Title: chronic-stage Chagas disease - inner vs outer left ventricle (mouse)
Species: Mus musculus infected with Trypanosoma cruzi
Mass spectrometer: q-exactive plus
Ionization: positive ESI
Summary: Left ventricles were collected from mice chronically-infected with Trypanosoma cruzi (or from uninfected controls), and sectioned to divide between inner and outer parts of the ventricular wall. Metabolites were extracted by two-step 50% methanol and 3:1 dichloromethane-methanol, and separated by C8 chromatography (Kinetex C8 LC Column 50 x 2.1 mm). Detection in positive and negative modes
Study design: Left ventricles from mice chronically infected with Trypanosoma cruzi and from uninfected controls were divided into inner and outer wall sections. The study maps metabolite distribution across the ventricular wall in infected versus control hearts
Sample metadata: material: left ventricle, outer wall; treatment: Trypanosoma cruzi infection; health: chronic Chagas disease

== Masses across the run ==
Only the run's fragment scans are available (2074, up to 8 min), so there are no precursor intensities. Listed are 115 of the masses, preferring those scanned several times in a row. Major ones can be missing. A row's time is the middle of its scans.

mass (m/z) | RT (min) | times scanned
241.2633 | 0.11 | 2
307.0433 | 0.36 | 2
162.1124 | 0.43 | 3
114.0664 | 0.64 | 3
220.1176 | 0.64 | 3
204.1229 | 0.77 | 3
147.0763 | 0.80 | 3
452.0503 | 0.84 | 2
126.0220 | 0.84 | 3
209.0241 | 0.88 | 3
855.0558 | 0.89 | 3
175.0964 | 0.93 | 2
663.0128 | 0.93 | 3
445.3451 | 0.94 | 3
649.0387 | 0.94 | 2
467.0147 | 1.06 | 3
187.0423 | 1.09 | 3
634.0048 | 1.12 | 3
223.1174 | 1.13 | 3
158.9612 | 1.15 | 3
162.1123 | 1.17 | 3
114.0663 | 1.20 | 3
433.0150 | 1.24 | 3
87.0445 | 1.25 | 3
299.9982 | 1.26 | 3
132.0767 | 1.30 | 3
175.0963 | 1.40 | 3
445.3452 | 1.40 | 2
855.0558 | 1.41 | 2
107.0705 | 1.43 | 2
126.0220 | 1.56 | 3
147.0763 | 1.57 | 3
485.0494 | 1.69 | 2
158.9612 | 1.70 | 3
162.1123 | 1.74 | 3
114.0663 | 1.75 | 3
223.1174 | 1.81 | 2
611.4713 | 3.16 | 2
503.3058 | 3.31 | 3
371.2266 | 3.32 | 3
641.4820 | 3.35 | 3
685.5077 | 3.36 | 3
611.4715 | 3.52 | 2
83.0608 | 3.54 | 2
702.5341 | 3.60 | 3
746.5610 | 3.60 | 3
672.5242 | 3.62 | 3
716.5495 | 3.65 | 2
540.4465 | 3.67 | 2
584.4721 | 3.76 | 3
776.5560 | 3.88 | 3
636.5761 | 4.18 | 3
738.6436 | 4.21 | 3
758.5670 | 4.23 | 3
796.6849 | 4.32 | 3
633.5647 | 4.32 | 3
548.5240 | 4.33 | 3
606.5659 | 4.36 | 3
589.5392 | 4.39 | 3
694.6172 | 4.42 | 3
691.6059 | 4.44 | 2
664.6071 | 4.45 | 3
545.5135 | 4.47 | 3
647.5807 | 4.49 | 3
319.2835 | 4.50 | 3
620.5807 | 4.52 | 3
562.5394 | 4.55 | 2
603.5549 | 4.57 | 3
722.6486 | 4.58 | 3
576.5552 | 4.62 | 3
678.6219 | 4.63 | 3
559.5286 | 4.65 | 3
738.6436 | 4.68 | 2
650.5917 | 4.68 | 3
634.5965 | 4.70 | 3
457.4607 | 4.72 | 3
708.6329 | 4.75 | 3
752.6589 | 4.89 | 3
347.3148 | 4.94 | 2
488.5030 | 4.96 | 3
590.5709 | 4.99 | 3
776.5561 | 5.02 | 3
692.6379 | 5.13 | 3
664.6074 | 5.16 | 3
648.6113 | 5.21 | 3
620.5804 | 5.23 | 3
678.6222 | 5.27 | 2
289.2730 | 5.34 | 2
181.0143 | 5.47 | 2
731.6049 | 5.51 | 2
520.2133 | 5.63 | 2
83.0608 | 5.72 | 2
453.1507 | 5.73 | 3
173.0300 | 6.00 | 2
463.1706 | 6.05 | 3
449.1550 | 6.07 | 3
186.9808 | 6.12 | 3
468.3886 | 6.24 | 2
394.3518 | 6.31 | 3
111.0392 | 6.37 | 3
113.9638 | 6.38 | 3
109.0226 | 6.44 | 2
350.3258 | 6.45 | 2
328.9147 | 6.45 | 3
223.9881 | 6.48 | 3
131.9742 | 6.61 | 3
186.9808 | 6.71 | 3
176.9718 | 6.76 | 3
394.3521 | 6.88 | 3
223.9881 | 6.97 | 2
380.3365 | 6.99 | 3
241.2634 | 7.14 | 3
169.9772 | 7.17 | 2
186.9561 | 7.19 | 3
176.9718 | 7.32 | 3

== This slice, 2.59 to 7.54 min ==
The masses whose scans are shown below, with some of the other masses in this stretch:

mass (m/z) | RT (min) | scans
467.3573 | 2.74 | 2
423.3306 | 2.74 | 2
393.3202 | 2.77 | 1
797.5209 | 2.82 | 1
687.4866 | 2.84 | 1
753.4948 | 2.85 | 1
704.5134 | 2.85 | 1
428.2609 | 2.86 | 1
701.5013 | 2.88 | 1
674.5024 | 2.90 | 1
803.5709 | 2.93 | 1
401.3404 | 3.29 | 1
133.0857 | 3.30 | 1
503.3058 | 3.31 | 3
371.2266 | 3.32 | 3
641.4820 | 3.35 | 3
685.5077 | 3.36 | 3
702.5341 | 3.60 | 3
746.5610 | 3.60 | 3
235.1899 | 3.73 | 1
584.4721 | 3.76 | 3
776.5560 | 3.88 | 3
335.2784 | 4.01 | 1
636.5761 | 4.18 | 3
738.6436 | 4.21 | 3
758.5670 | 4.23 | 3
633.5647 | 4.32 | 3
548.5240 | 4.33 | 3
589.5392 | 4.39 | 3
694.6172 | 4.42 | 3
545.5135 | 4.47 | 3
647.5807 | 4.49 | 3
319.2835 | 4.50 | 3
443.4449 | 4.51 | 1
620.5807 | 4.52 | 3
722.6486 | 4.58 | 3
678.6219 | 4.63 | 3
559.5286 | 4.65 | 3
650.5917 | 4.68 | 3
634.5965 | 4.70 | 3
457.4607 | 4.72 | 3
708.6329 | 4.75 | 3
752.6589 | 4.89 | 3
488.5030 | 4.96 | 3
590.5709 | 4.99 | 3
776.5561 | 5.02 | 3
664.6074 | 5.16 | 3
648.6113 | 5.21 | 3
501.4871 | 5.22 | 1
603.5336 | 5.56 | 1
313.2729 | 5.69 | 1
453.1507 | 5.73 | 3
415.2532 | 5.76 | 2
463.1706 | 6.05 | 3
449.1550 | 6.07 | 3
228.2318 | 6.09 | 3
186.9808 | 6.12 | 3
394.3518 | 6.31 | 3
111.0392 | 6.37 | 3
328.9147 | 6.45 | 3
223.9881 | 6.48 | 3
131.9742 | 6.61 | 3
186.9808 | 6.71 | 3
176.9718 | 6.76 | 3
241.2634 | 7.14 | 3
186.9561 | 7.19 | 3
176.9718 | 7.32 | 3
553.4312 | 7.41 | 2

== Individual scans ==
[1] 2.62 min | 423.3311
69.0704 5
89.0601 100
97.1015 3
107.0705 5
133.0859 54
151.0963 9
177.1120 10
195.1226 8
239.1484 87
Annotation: Ion C22H47O7+, likely [M+H]+ of C22H46O7; structure open. (p = 0.96).
Annotated peaks:
69.0704 C5H9+
89.0601 C4H9O2+
107.0705 C4H11O3+
151.0963 C6H15O4+
195.1226 C8H19O5+
239.1484 C10H23O6+ (loss of C12H24O)
Structure candidates for C22H46O7 [M+H]+, most likely first:
OCCCCCCCCCCCCOCCOCCOCCOCCOCCO: 28%
other: 72%

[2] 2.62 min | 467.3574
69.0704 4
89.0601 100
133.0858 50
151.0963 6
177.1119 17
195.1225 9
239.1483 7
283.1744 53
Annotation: Ion C24H51O8+, likely [M+H]+ of C24H50O8; structure open. (p = 0.94).
Annotated peaks:
69.0704 C5H9+
89.0601 C4H9O2+
151.0963 C6H15O4+
195.1225 C8H19O5+
239.1483 C10H23O6+
283.1744 C12H27O7+ (loss of C12H24O)
Structure candidates for C24H50O8 [M+H]+, most likely first:
OCCCCCCCCCCCCOCCOCCOCCOCCOCCOCCO: 27%
CCCCCCCCCCC(O)COCCOCCOCCOCCOCCOCCO: 6%
CCCCCCCCCCCC(O)OCCOCCOCCOCCOCCOCCO (in silico): 6%
other: 61%

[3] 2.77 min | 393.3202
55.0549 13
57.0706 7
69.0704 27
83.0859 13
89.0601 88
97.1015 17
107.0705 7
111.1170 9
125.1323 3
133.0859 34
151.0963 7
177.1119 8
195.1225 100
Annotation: Ion C21H45O6+, likely [M+H]+ of C21H44O6; structure open. (p = 0.99).
Annotated peaks:
55.0549 C4H7+
57.0706 C4H9+
69.0704 C5H9+
83.0859 C6H11+
97.1015 C7H13+
107.0705 C4H11O3+
111.1170 C8H15+
151.0963 C6H15O4+
195.1225 C8H19O5+ (loss of C13H26O)

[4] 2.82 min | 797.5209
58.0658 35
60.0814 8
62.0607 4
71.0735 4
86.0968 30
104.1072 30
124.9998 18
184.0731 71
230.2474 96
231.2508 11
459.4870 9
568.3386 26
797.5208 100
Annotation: Low-mass fragments fit 104.1072 C5H14NO+, 86.0968 C5H12N+, 60.0814 C3H10N+, 58.0658 C3H8N+. Commonly read as 104.1072 (choline), though other structures fit. Formula: undetermined. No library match.

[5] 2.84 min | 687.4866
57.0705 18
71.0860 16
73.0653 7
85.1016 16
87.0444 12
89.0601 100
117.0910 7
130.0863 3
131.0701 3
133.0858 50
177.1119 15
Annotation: The ion is C34H71O13+. (p = 0.96). Likely class: Organooxygen compounds.
Annotated peaks:
57.0705 C4H9+
71.0860 C5H11+
73.0653 C4H9O+
85.1016 C6H13+
87.0444 C4H7O2+
89.0601 C4H9O2+
117.0910 C6H13O2+

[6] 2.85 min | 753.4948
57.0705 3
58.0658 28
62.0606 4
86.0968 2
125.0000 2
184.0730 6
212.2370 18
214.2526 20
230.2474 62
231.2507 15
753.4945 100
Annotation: The ion is C36H74NaO14+. Another ion of the same compound would help confirm this. Some main peaks are unassigned, so the spectrum may be mixed.

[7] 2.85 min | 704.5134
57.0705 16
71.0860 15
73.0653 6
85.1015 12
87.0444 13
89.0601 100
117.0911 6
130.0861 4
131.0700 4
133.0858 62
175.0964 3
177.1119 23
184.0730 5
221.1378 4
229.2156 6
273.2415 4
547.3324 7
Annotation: Tentatively CCCCCCCCCCOCCOCCOCCOCCOCCOCCOCCOCCOCCOCCOCCOCCO or a related isomer (C34H70O13, [M+NH4]+). (p = 0.52). Likely class: Organooxygen compounds.
Annotated peaks:
57.0705 C4H9+
71.0860 C5H11+
73.0653 C4H9O+
85.1015 C6H13+
87.0444 C4H7O2+
89.0601 C4H9O2+
117.0911 C6H13O2+
221.1378 C10H21O5+
229.2156 C14H29O2+
547.3324 C24H51O13+ (loss of C10H23N)

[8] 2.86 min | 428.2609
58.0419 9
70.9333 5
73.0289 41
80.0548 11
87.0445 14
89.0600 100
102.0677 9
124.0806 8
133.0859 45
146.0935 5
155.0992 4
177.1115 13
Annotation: Low-mass fragments fit 89.0600 C4H9O2+, 87.0445 C4H7O2+, 73.0289 C3H5O2+. Commonly read as 89.0600 (polyethylene glycol unit), though other structures fit. Formula: undetermined. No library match.

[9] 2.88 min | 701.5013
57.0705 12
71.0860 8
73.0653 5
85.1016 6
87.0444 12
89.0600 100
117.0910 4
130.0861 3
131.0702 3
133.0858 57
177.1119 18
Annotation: The ion is C35H73O13+. (p = 0.99). Likely class: Organooxygen compounds.
Annotated peaks:
57.0705 C4H9+
71.0860 C5H11+
73.0653 C4H9O+
85.1016 C6H13+
87.0444 C4H7O2+
89.0600 C4H9O2+

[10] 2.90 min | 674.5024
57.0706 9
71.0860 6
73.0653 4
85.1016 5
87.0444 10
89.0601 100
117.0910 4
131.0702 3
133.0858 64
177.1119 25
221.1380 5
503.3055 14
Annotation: Ion C33H72NO12+, likely [M+NH4]+ of C33H68O12; structure open. (p = 0.95).
Annotated peaks:
57.0706 C4H9+
71.0860 C5H11+
85.1016 C6H13+
87.0444 C4H7O2+
89.0601 C4H9O2+
221.1380 C10H21O5+
503.3055 C22H47O12+ (loss of C11H25N)
Structure candidates for C33H68O12 [M+NH4]+, most likely first:
CCCCCCCCCCCOCCOCCOCCOCCOCCOCCOCCOCCOCCOCCOCCO: 26%
CCCCCCCCCC(C)OCCOCCOCCOCCOCCOCCOCCOCCOCCOCCOCCO (in silico): 4%
other: 70%

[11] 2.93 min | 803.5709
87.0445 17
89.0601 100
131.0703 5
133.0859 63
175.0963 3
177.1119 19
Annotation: The ion is C40H83O15+. (p = 0.92). Likely class: Organooxygen compounds.
Annotated peaks:
87.0445 C4H7O2+
89.0601 C4H9O2+
131.0703 C6H11O3+

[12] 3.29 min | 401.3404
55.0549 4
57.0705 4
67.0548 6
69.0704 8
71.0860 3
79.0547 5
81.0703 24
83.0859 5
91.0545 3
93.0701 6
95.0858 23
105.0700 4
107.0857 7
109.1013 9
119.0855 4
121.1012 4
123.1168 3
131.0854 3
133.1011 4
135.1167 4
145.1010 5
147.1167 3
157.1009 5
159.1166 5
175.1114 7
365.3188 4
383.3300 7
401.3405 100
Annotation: Ion C27H45O2+, likely [M+H]+ of C27H44O2; structure open. (p = 0.93). Likely class: Steroids and steroid derivatives.
Annotated peaks:
55.0549 C4H7+
57.0705 C4H9+
67.0548 C5H7+
69.0704 C5H9+
71.0860 C5H11+
79.0547 C6H7+
81.0703 C6H9+
83.0859 C6H11+
91.0545 C7H7+
93.0701 C7H9+
95.0858 C7H11+
105.0700 C8H9+
107.0857 C8H11+
109.1013 C8H13+
119.0855 C9H11+
121.1012 C9H13+
123.1168 C9H15+
131.0854 C10H11+
135.1167 C10H15+
145.1010 C11H13+
147.1167 C11H15+
157.1009 C12H13+
159.1166 C12H15+
175.1114 C12H15O+
383.3300 C27H43O+ (loss of H2O)
401.3405 C27H45O2+ (precursor)

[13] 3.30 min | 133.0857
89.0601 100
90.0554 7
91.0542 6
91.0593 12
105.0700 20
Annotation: The ion is C6H13O3+. Possibly formed in the source. (p = 0.95).
Annotated peaks:
89.0601 C4H9O2+ (loss of C2H4O)

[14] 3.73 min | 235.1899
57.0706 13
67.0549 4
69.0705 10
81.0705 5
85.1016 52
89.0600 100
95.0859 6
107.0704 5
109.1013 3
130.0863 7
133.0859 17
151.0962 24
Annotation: Tentatively 2-[2-(2-hexoxyethoxy)ethoxy]ethanol, CCCCCCOCCOCCOCCO (C12H26O4, [M+H]+). (p = 0.55).
Annotated peaks:
57.0706 C4H9+ (loss of C8H18O4)
69.0705 C5H9+
81.0705 C6H9+
85.1016 C6H13+ (loss of C6H14O4)
89.0600 C4H9O2+ (loss of C8H18O2)
95.0859 C7H11+
107.0704 C4H11O3+ (loss of C8H16O)
151.0962 C6H15O4+ (loss of C6H12)
Structure candidates for C12H26O4 [M+H]+, most likely first:
2-[2-(2-hexoxyethoxy)ethoxy]ethanol, CCCCCCOCCOCCOCCO: 55%
2-[2-[2-(4-methylpentoxy)ethoxy]ethoxy]ethanol, CC(C)CCCOCCOCCOCCO: 11%
CCC(C)CCOCCOCCOCCO (in silico): 3%
other: 31%

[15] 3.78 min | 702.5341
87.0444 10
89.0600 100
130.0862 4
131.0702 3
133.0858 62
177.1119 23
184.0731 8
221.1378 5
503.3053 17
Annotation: Ion C35H76NO12+, likely [M+NH4]+ of C35H72O12; structure open. (p = 0.85). Likely class: Organooxygen compounds.
Annotated peaks:
87.0444 C4H7O2+
89.0600 C4H9O2+
221.1378 C10H21O5+
503.3053 C22H47O12+ (loss of C13H29N)
Structure candidates for C35H72O12 [M+NH4]+, most likely first:
CCCCCCCCCCCCCOCCOCCOCCOCCOCCOCCOCCOCCOCCOCCOCCO: 46%
CC(C)CCCCCCCCCCOCCOCCOCCOCCOCCOCCOCCOCCOCCOCCOCCO: 4%
other: 50%

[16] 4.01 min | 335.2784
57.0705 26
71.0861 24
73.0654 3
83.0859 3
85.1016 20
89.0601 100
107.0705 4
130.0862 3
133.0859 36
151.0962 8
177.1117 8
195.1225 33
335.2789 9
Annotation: The ion is C18H39O5+. (p = 1.00). Likely class: Organooxygen compounds.
Annotated peaks:
57.0705 C4H9+
71.0861 C5H11+
85.1016 C6H13+
107.0705 C4H11O3+
151.0962 C6H15O4+ (loss of C12H24O)
195.1225 C8H19O5+ (loss of C10H20)
335.2789 C18H39O5+ (precursor)

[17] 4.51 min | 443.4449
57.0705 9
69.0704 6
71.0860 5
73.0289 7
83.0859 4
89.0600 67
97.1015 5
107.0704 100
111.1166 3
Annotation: Ion C28H59O3+, likely [M+H]+ of C28H58O3; structure open. (p = 0.76).
Annotated peaks:
57.0705 C4H9+
69.0704 C5H9+
71.0860 C5H11+
73.0289 C3H5O2+
83.0859 C6H11+
97.1015 C7H13+
107.0704 C4H11O3+
Structure candidates for C28H58O3 [M+H]+, most likely first:
CCCCCCCCCCCCCCCCCCCCCCCCOCCOCCO (in silico): 17%
1-[2-(2-dodecoxyethoxy)ethoxy]dodecane, CCCCCCCCCCCCOCCOCCOCCCCCCCCCCCC: 4%
other: 79%

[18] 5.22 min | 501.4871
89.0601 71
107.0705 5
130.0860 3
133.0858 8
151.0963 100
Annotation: Best ion formula, uncertain: C31H65O4+. (p = 0.88). Likely class: Organooxygen compounds.
Annotated peaks:
107.0705 C4H11O3+
151.0963 C6H15O4+

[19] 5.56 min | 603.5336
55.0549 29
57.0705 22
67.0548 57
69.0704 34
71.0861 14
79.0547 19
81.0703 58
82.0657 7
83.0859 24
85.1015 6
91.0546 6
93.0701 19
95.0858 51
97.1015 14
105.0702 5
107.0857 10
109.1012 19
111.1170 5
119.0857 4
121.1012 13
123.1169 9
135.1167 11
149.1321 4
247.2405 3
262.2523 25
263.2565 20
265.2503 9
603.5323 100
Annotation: Ion C39H71O4+, likely [M+H-H2O]+ of C39H72O5; structure open. (p = 0.93). Likely class: Glycerolipids.
Annotated peaks:
55.0549 C4H7+
57.0705 C4H9+
67.0548 C5H7+
69.0704 C5H9+
71.0861 C5H11+
79.0547 C6H7+
81.0703 C6H9+
83.0859 C6H11+
85.1015 C6H13+
91.0546 C7H7+
93.0701 C7H9+
95.0858 C7H11+
97.1015 C7H13+
105.0702 C8H9+
107.0857 C8H11+
109.1012 C8H13+
111.1170 C8H15+
119.0857 C9H11+
121.1012 C9H13+
123.1169 C9H15+
135.1167 C10H15+
149.1321 C11H17+
603.5323 C39H71O4+ (precursor)

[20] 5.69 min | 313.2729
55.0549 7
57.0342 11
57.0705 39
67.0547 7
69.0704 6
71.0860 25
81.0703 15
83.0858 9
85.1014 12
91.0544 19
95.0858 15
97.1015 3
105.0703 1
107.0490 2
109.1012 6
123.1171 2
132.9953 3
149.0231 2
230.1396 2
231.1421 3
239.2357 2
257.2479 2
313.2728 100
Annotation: [M+H-H2O]+ of MG 16:0, C19H38O4. (p = 0.90).
Annotated peaks:
55.0549 C4H7+
57.0342 C3H5O+
57.0705 C4H9+
67.0547 C5H7+
69.0704 C5H9+
71.0860 C5H11+
81.0703 C6H9+
83.0858 C6H11+
85.1014 C6H13+
91.0544 C7H7+
95.0858 C7H11+
97.1015 C7H13+
107.0490 C7H7O+
109.1012 C8H13+
123.1171 C9H15+ (loss of C10H22O3)
257.2479 C16H33O2+ (loss of C3H4O)
313.2728 C19H37O3+ (precursor)

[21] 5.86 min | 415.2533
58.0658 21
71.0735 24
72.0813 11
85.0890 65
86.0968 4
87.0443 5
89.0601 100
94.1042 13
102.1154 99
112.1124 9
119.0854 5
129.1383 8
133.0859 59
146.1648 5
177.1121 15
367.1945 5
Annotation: The ion is C18H39O10+. A better scan would help confirm this. Some main peaks are unassigned, so the spectrum may be mixed.

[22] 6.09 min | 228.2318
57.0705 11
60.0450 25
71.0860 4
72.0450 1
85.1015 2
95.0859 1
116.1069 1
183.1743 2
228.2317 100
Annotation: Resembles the [M+H]+ spectrum of 1-Dodecyl-2-pyrrolidinone (CCCCCCCCCCCCN1CCCC1=O, m/z 254.2478); the precursor differs by -C2H2. 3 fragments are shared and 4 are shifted. Likely C14H29NO, observed as [M+H]+. Suggests C2H2 fewer. The link is tentative.
Annotated peaks:
57.0705 C4H9+ (loss of C10H21NO)
60.0450 C2H6NO+ (loss of C12H24)
71.0860 C5H11+ (loss of C9H19NO)
72.0450 C3H6NO+ (loss of C11H24)
85.1015 C6H13+ (loss of C8H17NO)
116.1069 C6H14NO+ (loss of C8H16)
228.2317 C14H30NO+ (precursor)

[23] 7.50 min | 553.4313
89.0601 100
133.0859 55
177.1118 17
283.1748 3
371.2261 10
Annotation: Ion C29H61O9+, likely [M+H]+ of C29H60O9; structure open. (p = 0.82).
Annotated peaks:
89.0601 C4H9O2+
Structure candidates for C29H60O9 [M+H]+, most likely first:
CCCCCCCCCCCC(C)OCCOCCOCCOCCOCCOCCOCCOCCO: 14%
CCCCCCCCCCCCCOCCOCCOCCOCCOCCOCCOCCOCCO: 11%
other: 75%

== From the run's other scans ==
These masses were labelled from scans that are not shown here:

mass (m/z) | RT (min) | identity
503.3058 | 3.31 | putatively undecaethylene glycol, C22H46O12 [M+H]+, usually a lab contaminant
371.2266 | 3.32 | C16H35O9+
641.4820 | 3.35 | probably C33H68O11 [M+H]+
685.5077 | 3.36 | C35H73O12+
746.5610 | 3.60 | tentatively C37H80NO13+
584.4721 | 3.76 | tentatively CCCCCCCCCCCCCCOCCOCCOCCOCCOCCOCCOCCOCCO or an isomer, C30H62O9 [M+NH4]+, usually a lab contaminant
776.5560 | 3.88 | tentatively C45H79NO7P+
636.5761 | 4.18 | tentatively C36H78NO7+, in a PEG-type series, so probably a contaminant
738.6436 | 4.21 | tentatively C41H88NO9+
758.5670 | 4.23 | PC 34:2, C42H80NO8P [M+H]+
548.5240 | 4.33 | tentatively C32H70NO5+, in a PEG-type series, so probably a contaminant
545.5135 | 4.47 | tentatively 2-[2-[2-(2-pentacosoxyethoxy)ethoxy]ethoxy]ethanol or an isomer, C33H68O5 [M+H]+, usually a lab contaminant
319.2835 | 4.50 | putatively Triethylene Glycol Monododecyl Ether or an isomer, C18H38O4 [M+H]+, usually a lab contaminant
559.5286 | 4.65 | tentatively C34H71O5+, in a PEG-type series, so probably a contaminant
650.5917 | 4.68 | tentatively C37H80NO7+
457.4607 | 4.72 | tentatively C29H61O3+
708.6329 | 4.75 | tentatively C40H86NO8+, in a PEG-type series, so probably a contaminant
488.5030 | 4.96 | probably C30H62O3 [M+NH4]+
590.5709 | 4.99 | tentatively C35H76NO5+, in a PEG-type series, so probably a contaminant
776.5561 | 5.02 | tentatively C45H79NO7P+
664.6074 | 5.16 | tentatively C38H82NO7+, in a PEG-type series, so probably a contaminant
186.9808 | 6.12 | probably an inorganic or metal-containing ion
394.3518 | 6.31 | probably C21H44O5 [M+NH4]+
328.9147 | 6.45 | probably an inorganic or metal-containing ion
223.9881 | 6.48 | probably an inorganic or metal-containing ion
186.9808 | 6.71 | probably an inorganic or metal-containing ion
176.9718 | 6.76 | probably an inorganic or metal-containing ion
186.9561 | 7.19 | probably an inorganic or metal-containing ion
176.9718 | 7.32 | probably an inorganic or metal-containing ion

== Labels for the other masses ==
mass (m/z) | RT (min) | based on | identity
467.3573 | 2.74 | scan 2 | probably C24H50O8 [M+H]+, in a PEG-type series, so probably a contaminant
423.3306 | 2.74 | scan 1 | probably C22H46O7 [M+H]+, in a PEG-type series, so probably a contaminant
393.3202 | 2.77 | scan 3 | probably C21H44O6 [M+H]+, in a PEG-type series, so probably a contaminant
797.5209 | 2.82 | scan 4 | unassigned
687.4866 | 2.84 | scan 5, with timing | probably [M+H]+ of the molecule that gives 704.5134 (C34H70O13), usually a lab contaminant
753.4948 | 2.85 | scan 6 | probably C36H74NaO14+ (the spectrum may be mixed)
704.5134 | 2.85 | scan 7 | tentatively CCCCCCCCCCOCCOCCOCCOCCOCCOCCOCCOCCOCCOCCOCCOCCO or an isomer, C34H70O13 [M+NH4]+, usually a lab contaminant
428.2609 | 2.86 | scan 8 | unassigned
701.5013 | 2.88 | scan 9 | C35H73O13+, in a PEG-type series, so probably a contaminant
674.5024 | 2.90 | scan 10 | probably C33H68O12 [M+NH4]+
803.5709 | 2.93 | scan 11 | C40H83O15+
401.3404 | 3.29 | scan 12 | probably C27H44O2 [M+H]+
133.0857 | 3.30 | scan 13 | C6H13O3+
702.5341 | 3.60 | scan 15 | probably C35H72O12 [M+NH4]+
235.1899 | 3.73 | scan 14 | tentatively 2-[2-(2-hexoxyethoxy)ethoxy]ethanol, C12H26O4 [M+H]+, usually a lab contaminant
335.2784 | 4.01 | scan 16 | C18H39O5+
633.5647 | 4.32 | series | likely a PEG-type polymer or detergent, in a series with steps of C2H4O
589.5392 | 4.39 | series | likely a PEG-type polymer or detergent, in a series with steps of C2H4O
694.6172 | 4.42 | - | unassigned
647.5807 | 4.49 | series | likely a PEG-type polymer or detergent, in a series with steps of C2H4O
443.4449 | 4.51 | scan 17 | probably C28H58O3 [M+H]+
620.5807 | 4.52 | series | likely a PEG-type polymer or detergent, in a series with steps of C2H4O
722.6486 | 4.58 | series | likely a PEG-type polymer or detergent, in a series with steps of C2H4O
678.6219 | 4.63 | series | likely a PEG-type polymer or detergent, in a series with steps of C2H4O
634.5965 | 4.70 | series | likely a PEG-type polymer or detergent, in a series with steps of C2H4O
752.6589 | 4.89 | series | likely a PEG-type polymer or detergent, in a series with steps of C2H4O
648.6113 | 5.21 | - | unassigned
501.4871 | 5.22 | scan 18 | tentatively C31H65O4+
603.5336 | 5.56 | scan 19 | probably C39H72O5 [M+H-H2O]+
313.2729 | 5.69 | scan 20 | MG 16:0, C19H38O4 [M+H-H2O]+
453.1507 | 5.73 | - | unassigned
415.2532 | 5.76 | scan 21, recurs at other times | probably C18H39O10+ (the spectrum may be mixed) (perhaps background, or a peak's tail)
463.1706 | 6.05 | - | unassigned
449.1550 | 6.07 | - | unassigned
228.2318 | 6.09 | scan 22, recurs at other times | probably C14H29NO [M+H]+ (perhaps background, or a peak's tail)
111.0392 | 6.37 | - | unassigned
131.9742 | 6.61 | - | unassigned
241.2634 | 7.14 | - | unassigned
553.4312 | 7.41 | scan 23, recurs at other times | probably C29H60O9 [M+H]+ (perhaps background, or a peak's tail)

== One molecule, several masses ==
- At 2.85 min, 2 masses probably come from one molecule, tentatively CCCCCCCCCCOCCOCCOCCOCCOCCOCCOCCOCCOCCOCCOCCOCCO or an isomer (C34H70O13), usually a lab contaminant: 704.5134 [M+NH4]+ and 687.4866 [M+H]+.